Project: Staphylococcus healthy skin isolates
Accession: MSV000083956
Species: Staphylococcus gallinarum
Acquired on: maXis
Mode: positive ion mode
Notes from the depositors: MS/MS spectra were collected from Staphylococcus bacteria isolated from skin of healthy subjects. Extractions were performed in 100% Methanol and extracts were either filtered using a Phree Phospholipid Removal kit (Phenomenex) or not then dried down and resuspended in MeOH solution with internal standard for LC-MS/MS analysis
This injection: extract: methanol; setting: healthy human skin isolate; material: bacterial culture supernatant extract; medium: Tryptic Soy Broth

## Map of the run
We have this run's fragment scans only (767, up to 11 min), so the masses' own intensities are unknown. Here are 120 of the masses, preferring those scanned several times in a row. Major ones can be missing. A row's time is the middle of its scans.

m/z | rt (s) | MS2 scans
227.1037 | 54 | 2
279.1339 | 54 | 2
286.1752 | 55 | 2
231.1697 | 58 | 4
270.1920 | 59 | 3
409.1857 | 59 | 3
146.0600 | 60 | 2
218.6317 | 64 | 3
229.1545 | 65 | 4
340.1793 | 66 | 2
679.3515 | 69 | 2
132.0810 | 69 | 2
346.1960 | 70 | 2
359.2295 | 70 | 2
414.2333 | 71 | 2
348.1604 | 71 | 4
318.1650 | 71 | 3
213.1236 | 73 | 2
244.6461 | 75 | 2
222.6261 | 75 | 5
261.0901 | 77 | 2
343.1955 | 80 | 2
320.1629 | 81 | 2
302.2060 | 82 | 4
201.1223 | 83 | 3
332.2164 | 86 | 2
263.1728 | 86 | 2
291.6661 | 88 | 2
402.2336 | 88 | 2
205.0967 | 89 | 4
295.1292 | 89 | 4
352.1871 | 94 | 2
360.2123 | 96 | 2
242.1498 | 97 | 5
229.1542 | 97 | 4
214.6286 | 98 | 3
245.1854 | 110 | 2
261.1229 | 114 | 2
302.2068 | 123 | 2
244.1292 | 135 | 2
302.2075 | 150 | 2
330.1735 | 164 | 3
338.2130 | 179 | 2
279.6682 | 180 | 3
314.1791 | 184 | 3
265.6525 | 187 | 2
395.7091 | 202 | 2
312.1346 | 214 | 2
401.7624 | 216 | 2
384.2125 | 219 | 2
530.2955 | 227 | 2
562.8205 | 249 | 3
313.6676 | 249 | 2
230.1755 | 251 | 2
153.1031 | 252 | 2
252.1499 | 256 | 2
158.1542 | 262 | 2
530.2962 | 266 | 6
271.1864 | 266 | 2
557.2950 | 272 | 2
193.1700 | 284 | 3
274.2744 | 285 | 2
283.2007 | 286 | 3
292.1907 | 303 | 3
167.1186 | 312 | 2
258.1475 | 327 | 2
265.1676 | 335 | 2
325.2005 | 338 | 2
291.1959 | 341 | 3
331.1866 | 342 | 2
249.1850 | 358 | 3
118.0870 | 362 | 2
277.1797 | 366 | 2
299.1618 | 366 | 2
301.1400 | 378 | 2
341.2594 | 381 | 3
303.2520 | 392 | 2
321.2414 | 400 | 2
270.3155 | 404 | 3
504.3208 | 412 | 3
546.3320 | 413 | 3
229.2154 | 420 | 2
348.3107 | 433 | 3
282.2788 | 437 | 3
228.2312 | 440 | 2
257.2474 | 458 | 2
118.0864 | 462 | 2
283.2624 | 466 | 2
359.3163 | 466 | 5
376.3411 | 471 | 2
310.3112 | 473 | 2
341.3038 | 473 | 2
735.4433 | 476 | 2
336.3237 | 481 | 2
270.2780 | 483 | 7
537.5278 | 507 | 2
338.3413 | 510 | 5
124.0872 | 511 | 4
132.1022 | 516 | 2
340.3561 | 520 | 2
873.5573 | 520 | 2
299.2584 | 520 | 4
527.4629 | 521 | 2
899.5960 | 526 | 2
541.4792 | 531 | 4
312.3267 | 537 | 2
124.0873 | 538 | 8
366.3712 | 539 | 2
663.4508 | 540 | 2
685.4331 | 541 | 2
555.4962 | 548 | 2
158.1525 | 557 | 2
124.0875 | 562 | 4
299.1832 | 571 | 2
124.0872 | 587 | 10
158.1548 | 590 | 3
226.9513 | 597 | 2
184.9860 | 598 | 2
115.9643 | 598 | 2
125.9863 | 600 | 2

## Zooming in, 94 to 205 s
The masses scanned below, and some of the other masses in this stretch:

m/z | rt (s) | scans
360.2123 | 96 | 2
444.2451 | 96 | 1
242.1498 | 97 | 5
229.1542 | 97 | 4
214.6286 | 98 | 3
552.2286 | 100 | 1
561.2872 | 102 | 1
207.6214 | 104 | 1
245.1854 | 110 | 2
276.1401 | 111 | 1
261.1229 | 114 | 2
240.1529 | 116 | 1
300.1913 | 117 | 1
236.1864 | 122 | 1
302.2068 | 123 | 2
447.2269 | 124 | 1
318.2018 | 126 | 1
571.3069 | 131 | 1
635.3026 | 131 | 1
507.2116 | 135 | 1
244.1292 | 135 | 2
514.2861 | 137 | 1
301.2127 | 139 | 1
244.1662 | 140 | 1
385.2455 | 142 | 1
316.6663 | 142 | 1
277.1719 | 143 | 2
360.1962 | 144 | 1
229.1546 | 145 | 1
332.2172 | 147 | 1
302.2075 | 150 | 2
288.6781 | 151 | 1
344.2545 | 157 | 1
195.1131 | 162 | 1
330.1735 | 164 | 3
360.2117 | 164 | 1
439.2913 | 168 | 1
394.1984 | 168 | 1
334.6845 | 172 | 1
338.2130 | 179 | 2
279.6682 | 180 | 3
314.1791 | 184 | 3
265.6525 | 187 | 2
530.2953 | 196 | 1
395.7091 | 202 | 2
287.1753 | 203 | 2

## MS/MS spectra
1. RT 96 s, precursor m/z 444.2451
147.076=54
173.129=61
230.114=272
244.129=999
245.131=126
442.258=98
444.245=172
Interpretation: Ion C19H34N5O7+, likely [M+H]+ of C19H33N5O7; structure open. (p = 0.95).
Ranked candidates for C19H33N5O7 [M+H]+:
- CCC(C)C(NC(=O)C(N)CO)C(=O)N1CCCC1C(=O)NC(CCC(N)=O)C(=O)O (in silico) (9%)
- CC(C)CC(NC(=O)C(N)CO)C(=O)N1CCCC1C(=O)NC(CCC(N)=O)C(=O)O (in silico) (6%)
- other (85%)
Peaks:
- 444.245: C19H34N5O7+ precursor
- 244.129: C10H18N3O4+
- 230.114: C9H16N3O4+
- 173.129: C8H17N2O2+
- 147.076: C5H11N2O3+

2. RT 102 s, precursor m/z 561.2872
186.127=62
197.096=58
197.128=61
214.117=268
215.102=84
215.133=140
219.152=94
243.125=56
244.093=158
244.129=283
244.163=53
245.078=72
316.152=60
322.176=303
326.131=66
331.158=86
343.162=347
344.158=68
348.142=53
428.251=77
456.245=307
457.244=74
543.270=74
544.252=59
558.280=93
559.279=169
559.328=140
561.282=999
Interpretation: Ion C23H41N6O10+, likely [M+H]+ of C23H40N6O10; structure open. (p = 0.95).
Peaks:
- 561.282: C23H41N6O10+ precursor
- 543.270: C23H39N6O9+ loss of H2O
- 457.244: C19H33N6O7+ loss of C4H8O3
- 456.245: C20H34N5O7+ loss of C3H7NO3
- 348.142: C13H22N3O8+
- 322.176: C16H24N3O4+
- 316.152: C13H22N3O6+
- 244.163: C11H22N3O3+
- 244.129: C10H18N3O4+
- 244.093: C9H14N3O5+
- 214.117: C9H16N3O3+
- 197.128: C10H17N2O2+
- 197.096: C14H13O+
- 186.127: C13H16N+

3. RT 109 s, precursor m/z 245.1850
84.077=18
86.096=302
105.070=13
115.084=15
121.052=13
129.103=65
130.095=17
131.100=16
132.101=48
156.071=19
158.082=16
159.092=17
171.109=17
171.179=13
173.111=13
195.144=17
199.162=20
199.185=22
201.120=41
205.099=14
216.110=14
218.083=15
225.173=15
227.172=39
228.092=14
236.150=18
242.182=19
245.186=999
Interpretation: Ion C12H25N2O3+, likely [M+H]+ of C12H24N2O3; structure open. (p = 0.90).
Ranked candidates for C12H24N2O3 [M+H]+:
- Leucylleucine, CC(C)CC(N)C(=O)NC(CC(C)C)C(=O)O (24%)
- H-Leu-Ile-OH, CCC(C)C(NC(=O)C(N)CC(C)C)C(=O)O (6%)
- other (70%)
Peaks:
- 245.186: C12H25N2O3+ precursor
- 158.082: C7H12NO3+ loss of C5H13N
- 132.101: C6H14NO2+ loss of C6H11NO
- 129.103: C6H13N2O+ loss of C6H12O2
- 105.070: C8H9+
- 86.096: C5H12N+ loss of C7H13NO3

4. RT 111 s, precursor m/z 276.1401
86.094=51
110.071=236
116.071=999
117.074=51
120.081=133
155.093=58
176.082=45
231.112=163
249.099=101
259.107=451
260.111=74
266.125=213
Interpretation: By mass alone: 116.071 C5H10NO2+. Formula candidates: C12H22NO6+, score 0.23. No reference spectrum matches.

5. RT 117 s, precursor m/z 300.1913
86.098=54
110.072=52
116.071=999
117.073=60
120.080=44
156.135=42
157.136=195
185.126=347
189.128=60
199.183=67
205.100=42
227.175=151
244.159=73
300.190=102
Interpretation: Ion C14H26N3O4+, likely [M+H]+ of C14H25N3O4; structure open. (p = 0.97).
Ranked candidates for C14H25N3O4 [M+H]+:
- Leu-Ala-Pro, CC(C)CC(N)C(=O)NC(C)C(=O)N1CCCC1C(=O)O (6%)
- Ala-Ile-Pro, CCC(C)C(NC(=O)C(C)N)C(=O)N1CCCC1C(=O)O (4%)
- Ile-Ala-Pro, CCC(C)C(N)C(=O)NC(C)C(=O)N1CCCC1C(=O)O (3%)
- other (87%)
Peaks:
- 300.190: C14H26N3O4+ precursor
- 227.175: C12H23N2O2+ loss of C2H3NO2
- 189.128: C13H17O+
- 185.126: C9H17N2O2+ loss of C5H9NO2
- 120.080: C8H10N+ loss of C6H16N2O4
- 116.071: C5H10NO2+ loss of C9H16N2O2
- 110.072: C5H8N3+ loss of C9H18O4
- 86.098: C5H12N+

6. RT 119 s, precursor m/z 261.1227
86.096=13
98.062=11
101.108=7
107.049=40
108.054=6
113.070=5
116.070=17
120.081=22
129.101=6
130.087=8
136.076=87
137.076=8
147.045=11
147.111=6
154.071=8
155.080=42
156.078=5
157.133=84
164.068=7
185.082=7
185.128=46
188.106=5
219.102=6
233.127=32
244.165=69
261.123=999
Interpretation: [M+H]+ of C14H16N2O3: cyclo(tyrosyl-prolyl), O=C1NC(Cc2ccc(O)cc2)C(=O)N2CCCC12, or an isomer much like it. (p = 0.91).
Ranked candidates for C14H16N2O3 [M+H]+:
- cyclo(tyrosyl-prolyl), O=C1NC(Cc2ccc(O)cc2)C(=O)N2CCCC12 (47%)
- O=C1NC2CCCN(C2=O)C1Cc1ccc(O)cc1 (5%)
- other (48%)
Peaks:
- 261.123: C14H17N2O3+ precursor
- 233.127: C13H17N2O2+ loss of CO
- 219.102: C13H15O3+ loss of CH2N2
- 188.106: C12H14NO+ loss of C2H3NO2
- 164.068: C9H10NO2+ loss of C5H7NO
- 155.080: C7H11N2O2+ loss of C7H6O
- 147.045: C9H7O2+ loss of C5H10N2O
- 136.076: C8H10NO+ loss of C6H7NO2
- 130.087: C6H12NO2+ loss of C8H5NO
- 129.101: C6H13N2O+ loss of C8H4O2
- 120.081: C8H10N+ loss of C6H7NO3
- 116.070: C5H10NO2+ loss of C9H7NO
- 113.070: C5H9N2O+ loss of C9H8O2
- 107.049: C7H7O+ loss of C7H10N2O2
- 86.096: C5H12N+ loss of C9H5NO3

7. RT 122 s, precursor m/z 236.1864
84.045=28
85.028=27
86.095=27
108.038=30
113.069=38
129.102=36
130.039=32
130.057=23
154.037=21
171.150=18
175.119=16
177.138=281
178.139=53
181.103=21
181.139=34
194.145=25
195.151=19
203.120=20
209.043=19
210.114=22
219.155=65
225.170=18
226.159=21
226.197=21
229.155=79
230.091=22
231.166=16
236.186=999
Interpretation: Composition C12H22N5+; not identified further. A better scan would help confirm this. (p = 0.97).
Peaks:
- 236.186: C12H22N5+ precursor
- 177.138: C11H17N2+ loss of CH5N3
- 86.095: C5H12N+ loss of C7H10N4

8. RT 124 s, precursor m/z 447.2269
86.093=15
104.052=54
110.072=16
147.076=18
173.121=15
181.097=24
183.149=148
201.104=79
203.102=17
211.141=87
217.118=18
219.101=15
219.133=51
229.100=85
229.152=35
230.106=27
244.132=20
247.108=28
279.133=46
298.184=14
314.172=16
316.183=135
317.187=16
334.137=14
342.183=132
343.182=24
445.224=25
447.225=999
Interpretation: Ion C19H35N4O6S+, likely [M+H]+ of C19H34N4O6S; structure open. (p = 0.96).
Ranked candidates for C19H34N4O6S [M+H]+:
- CSCCC(N)C(=O)N1CCCC1C(=O)NC(CC(C)C)C(=O)NC(CO)C(=O)O (in silico) (6%)
- CCC(C)C(NC(=O)C1CCCN1C(=O)C(N)CCSC)C(=O)NC(CO)C(=O)O (in silico) (5%)
- other (89%)
Peaks:
- 447.225: C19H35N4O6S+ precursor
- 298.184: C16H28NO2S+ loss of C3H7N3O4
- 279.133: C14H19N2O4+
- 247.108: C10H19N2O3S+
- 244.132: C15H18NO2+
- 229.152: C11H21N2O3+
- 219.133: C9H19N2O4+
- 219.101: C13H15O3+
- 217.118: C9H17N2O4+
- 203.102: C8H15N2O4+
- 183.149: C10H19N2O+
- 181.097: C9H13N2O2+
- 147.076: C5H11N2O3+
- 110.072: C5H8N3+
- 104.052: C4H10NS+

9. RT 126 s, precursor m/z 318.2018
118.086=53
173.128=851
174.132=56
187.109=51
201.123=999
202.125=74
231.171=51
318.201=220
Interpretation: Ion C14H28N3O5+, likely [M+H]+ of C14H27N3O5; structure open. (p = 0.95).
Ranked candidates for C14H27N3O5 [M+H]+:
- Ser-Leu-Val, CC(C)CC(NC(=O)C(N)CO)C(=O)NC(C(=O)O)C(C)C (19%)
- Ser-Ile-Val, CCC(C)C(NC(=O)C(N)CO)C(=O)NC(C(=O)O)C(C)C (11%)
- other (70%)
Peaks:
- 318.201: C14H28N3O5+ precursor
- 231.171: C11H23N2O3+ loss of C3H5NO2
- 201.123: C9H17N2O3+ loss of C5H11NO2
- 173.128: C8H17N2O2+ loss of C6H11NO3
- 118.086: C5H12NO2+

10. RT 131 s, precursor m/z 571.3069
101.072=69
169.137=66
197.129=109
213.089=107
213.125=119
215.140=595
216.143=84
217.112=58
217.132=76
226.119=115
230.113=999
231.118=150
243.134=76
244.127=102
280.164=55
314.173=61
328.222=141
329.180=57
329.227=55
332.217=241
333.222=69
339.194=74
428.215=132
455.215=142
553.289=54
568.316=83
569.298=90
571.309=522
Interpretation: Tentatively CCC(C)C(NC(=O)C(N)CCC(=O)O)C(=O)NC(C(=O)N1CCCC1C(=O)NC(CC(N)=O)C(=O)O)C(C)C or a related isomer (C25H42N6O9, [M+H]+). A better scan would help confirm this. (p = 0.50).
Ranked candidates for C25H42N6O9 [M+H]+:
- CCC(C)C(NC(=O)C(N)CCC(=O)O)C(=O)NC(C(=O)N1CCCC1C(=O)NC(CC(N)=O)C(=O)O)C(C)C (11%)
- other (89%)
Peaks:
- 571.309: C25H43N6O9+ precursor
- 455.215: C20H31N4O8+ loss of C5H12N2O
- 332.217: C15H30N3O5+
- 230.113: C9H16N3O4+
- 226.119: C10H16N3O3+
- 217.132: C13H17N2O+
- 197.129: C10H17N2O2+
- 101.072: C4H9N2O+

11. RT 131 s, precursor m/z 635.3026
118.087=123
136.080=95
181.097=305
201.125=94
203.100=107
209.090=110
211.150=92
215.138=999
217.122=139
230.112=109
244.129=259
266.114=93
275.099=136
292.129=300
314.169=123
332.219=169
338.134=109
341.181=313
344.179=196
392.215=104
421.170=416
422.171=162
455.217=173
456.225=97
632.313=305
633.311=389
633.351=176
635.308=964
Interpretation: Ion C29H43N6O10+, likely [M+H]+ of C29H42N6O10; structure open. A better scan would help confirm this. (p = 0.88).
Ranked candidates for C29H42N6O10 [M+H]+:
- CC(C)C(NC(=O)C1CCCN1C(=O)C(CCC(=O)O)NC(=O)C(CCC(N)=O)NC(=O)C(N)Cc1ccc(O)cc1)C(=O)O (in silico) (17%)
- other (83%)
Peaks:
- 635.308: C29H43N6O10+ precursor
- 292.129: C14H18N3O4+
- 244.129: C10H18N3O4+
- 215.138: C10H19N2O3+
- 181.097: C9H13N2O2+
- 118.087: C5H12NO2+

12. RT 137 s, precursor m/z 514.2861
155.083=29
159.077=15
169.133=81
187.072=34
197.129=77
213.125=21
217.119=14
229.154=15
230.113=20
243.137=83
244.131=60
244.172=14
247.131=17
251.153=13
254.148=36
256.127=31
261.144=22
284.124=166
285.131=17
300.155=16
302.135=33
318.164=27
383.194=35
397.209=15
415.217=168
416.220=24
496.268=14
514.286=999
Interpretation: Ion C23H40N5O8+, likely [M+H]+ of C23H39N5O8; structure open. (p = 0.97).
Peaks:
- 514.286: C23H40N5O8+ precursor
- 415.217: C18H31N4O7+ loss of C5H9NO
- 397.209: C18H29N4O6+ loss of C5H11NO2
- 302.135: C12H20N3O6+
- 300.155: C13H22N3O5+
- 284.124: C12H18N3O5+
- 261.144: C11H21N2O5+
- 251.153: C17H19N2+
- 244.172: C16H22NO+
- 243.137: C16H19O2+
- 230.113: C9H16N3O4+
- 229.154: C11H21N2O3+
- 197.129: C10H17N2O2+
- 187.072: C7H11N2O4+
- 169.133: C9H17N2O+
- 159.077: C6H11N2O3+
- 155.083: C7H11N2O2+

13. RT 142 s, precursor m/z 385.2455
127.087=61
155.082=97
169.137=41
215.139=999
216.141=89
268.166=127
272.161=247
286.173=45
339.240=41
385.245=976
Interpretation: Ion C18H33N4O5+, likely [M+H]+ of C18H32N4O5; structure open. (p = 0.96).
Ranked candidates for C18H32N4O5 [M+H]+:
- CCC(C)C(N)C(=O)NCC(=O)N1CCCC1C(=O)NC(C(=O)O)C(C)C (in silico) (11%)
- CC(C)CC(N)C(=O)NCC(=O)N1CCCC1C(=O)NC(C(=O)O)C(C)C (in silico) (11%)
- other (78%)
Peaks:
- 385.245: C18H33N4O5+ precursor
- 339.240: C17H31N4O3+ loss of CH2O2
- 286.173: C13H24N3O4+ loss of C5H9NO
- 268.166: C13H22N3O3+ loss of C5H11NO2
- 215.139: C10H19N2O3+ loss of C8H14N2O2
- 155.082: C7H11N2O2+
- 127.087: C6H11N2O+

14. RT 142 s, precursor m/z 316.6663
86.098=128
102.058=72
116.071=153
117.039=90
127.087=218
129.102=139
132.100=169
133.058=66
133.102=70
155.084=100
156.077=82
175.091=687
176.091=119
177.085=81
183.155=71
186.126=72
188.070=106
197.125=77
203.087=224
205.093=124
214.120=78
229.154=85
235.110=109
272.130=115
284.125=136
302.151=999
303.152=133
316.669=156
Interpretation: By mass alone: 116.071 C5H10NO2+, 86.098 C5H12N+. No formula scored well. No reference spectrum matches.

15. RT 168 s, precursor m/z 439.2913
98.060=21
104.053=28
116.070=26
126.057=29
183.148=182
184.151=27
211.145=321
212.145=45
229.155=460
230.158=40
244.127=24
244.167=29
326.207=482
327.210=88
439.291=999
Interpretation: Ion C22H39N4O5+, likely [M+H]+ of C22H38N4O5; structure open. (p = 0.98). Likely class: Polypeptides.
Ranked candidates for C22H38N4O5 [M+H]+:
- CC(C)CC(N)C(=O)N1CCCC1C(=O)N1CCCC1C(=O)NC(CC(C)C)C(=O)O (9%)
- CCC(C)C(N)C(=O)N1CCCC1C(=O)N1CCCC1C(=O)NC(CC(C)C)C(=O)O (in silico) (7%)
- CCC(C)C(NC(=O)C1CCCN1C(=O)C1CCCN1C(=O)C(N)CC(C)C)C(=O)O (in silico) (4%)
- CCC(C)C(N)C(=O)N1CCCC1C(=O)N1CCCC1C(=O)NC(C(=O)O)C(C)CC (in silico) (4%)
- other (76%)
Peaks:
- 439.291: C22H39N4O5+ precursor
- 326.207: C16H28N3O4+ loss of C6H11NO
- 244.127: C10H18N3O4+ loss of C12H21NO
- 229.155: C11H21N2O3+
- 212.145: C15H18N+
- 211.145: C11H19N2O2+
- 183.148: C10H19N2O+
- 116.070: C5H10NO2+
- 98.060: C5H8NO+

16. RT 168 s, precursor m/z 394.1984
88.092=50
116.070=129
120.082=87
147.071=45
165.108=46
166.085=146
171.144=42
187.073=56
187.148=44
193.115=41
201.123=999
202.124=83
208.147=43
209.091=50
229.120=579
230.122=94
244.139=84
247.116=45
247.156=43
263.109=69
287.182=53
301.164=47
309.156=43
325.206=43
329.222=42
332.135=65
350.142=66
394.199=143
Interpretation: Ion C19H28N3O6+, likely [M+H]+ of C19H27N3O6; structure open. (p = 0.93).
Peaks:
- 394.199: C19H28N3O6+ precursor
- 301.164: C15H25O6+ loss of C4H3N3
- 263.109: C18H15O2+
- 247.156: C12H23O5+ loss of C7H5N3O
- 247.116: C11H19O6+ loss of C8H9N3
- 209.091: C10H13N2O3+ loss of C9H15NO3
- 201.123: C9H17N2O3+ loss of C10H11NO3
- 187.148: C14H19+
- 166.085: C9H12NO2+
- 120.082: C8H10N+
- 116.070: C5H10NO2+

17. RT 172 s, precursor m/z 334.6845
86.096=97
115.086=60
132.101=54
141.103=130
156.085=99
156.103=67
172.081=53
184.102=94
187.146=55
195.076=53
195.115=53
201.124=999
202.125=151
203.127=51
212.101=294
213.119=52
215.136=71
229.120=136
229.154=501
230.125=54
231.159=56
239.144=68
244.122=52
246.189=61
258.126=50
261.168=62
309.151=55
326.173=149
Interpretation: By mass alone: 115.086 C5H11N2O+, 86.096 C5H12N+. No formula scored well. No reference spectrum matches.

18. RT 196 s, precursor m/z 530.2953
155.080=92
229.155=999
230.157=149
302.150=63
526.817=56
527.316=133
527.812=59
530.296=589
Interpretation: Ion C27H40N5O6+, likely [M+H]+ of C27H39N5O6; structure open. (p = 0.96). Likely class: Polypeptides.
Ranked candidates for C27H39N5O6 [M+H]+:
- CCC(C)C(NC(=O)C1CCCN1C(=O)C(Cc1ccccc1)NC(=O)C1CCCN1C(=O)CN)C(=O)O (45%)
- CC(C)CC(NC(=O)C1CCCN1C(=O)C(Cc1ccccc1)NC(=O)C1CCCN1C(=O)CN)C(=O)O (14%)
- other (41%)
Peaks:
- 530.296: C27H40N5O6+ precursor
- 302.150: C16H20N3O3+
- 229.155: C11H21N2O3+
- 155.080: C7H11N2O2+

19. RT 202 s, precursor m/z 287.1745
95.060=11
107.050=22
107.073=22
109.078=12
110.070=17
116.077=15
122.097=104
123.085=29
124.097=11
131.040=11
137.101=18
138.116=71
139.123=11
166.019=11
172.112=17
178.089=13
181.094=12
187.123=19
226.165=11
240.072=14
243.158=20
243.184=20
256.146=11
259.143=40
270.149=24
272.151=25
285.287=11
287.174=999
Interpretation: Ion C17H23N2O2+, likely [M+H]+ of C17H22N2O2; structure open. (p = 0.81).
Peaks:
- 287.174: C17H23N2O2+ precursor
- 270.149: C17H20NO2+ loss of NH3
- 259.143: C15H19N2O2+ loss of C2H4
- 243.184: C16H23N2+ loss of CO2
- 187.123: C12H15N2+ loss of C5H8O2
- 172.112: C12H14N+ loss of C5H9NO2
- 139.123: C8H15N2+ loss of C9H8O2
- 122.097: C8H12N+ loss of C9H11NO2
- 107.050: C7H7O+ loss of C10H16N2O
- 95.060: C5H7N2+ loss of C12H16O2

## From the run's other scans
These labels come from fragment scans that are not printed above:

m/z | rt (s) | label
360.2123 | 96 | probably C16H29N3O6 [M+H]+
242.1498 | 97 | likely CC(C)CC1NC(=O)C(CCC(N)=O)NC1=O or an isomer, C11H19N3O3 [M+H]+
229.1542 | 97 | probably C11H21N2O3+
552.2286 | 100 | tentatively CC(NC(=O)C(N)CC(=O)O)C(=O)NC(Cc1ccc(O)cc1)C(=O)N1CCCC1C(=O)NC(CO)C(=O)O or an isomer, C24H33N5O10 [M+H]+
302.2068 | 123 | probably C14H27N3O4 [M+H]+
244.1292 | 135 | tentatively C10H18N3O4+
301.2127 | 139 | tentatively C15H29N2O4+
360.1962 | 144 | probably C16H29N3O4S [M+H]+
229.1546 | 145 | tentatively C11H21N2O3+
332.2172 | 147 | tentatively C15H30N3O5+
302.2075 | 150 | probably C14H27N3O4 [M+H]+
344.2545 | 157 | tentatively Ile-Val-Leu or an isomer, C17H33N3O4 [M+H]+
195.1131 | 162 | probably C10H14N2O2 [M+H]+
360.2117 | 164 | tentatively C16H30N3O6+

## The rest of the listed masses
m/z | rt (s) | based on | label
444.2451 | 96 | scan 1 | probably C19H33N5O7 [M+H]+
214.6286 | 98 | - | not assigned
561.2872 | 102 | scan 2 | probably C23H40N6O10 [M+H]+
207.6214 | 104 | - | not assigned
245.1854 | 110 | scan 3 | probably C12H24N2O3 [M+H]+
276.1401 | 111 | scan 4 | not assigned
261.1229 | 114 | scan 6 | cyclo(tyrosyl-prolyl) or an isomer, C14H16N2O3 [M+H]+
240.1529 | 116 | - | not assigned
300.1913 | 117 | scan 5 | probably C14H25N3O4 [M+H]+
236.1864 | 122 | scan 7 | probably C12H22N5+
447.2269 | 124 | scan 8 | probably C19H34N4O6S [M+H]+
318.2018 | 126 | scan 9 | probably C14H27N3O5 [M+H]+
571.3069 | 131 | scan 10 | tentatively CCC(C)C(NC(=O)C(N)CCC(=O)O)C(=O)NC(C(=O)N1CCCC1C(=O)NC(CC(N)=O)C(=O)O)C(C)C or an isomer, C25H42N6O9 [M+H]+
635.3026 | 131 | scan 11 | probably C29H42N6O10 [M+H]+
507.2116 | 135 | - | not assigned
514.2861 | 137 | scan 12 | probably C23H39N5O8 [M+H]+
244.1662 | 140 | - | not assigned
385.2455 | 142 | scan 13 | probably C18H32N4O5 [M+H]+
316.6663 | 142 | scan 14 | not assigned
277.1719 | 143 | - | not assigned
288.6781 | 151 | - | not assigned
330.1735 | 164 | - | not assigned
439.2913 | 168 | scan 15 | probably C22H38N4O5 [M+H]+
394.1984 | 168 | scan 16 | probably C19H27N3O6 [M+H]+
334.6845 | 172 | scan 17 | not assigned
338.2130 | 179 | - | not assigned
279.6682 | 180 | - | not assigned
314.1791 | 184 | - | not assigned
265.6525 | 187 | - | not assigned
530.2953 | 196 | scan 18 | probably C27H39N5O6 [M+H]+
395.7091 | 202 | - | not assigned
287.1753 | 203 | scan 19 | probably C17H22N2O2 [M+H]+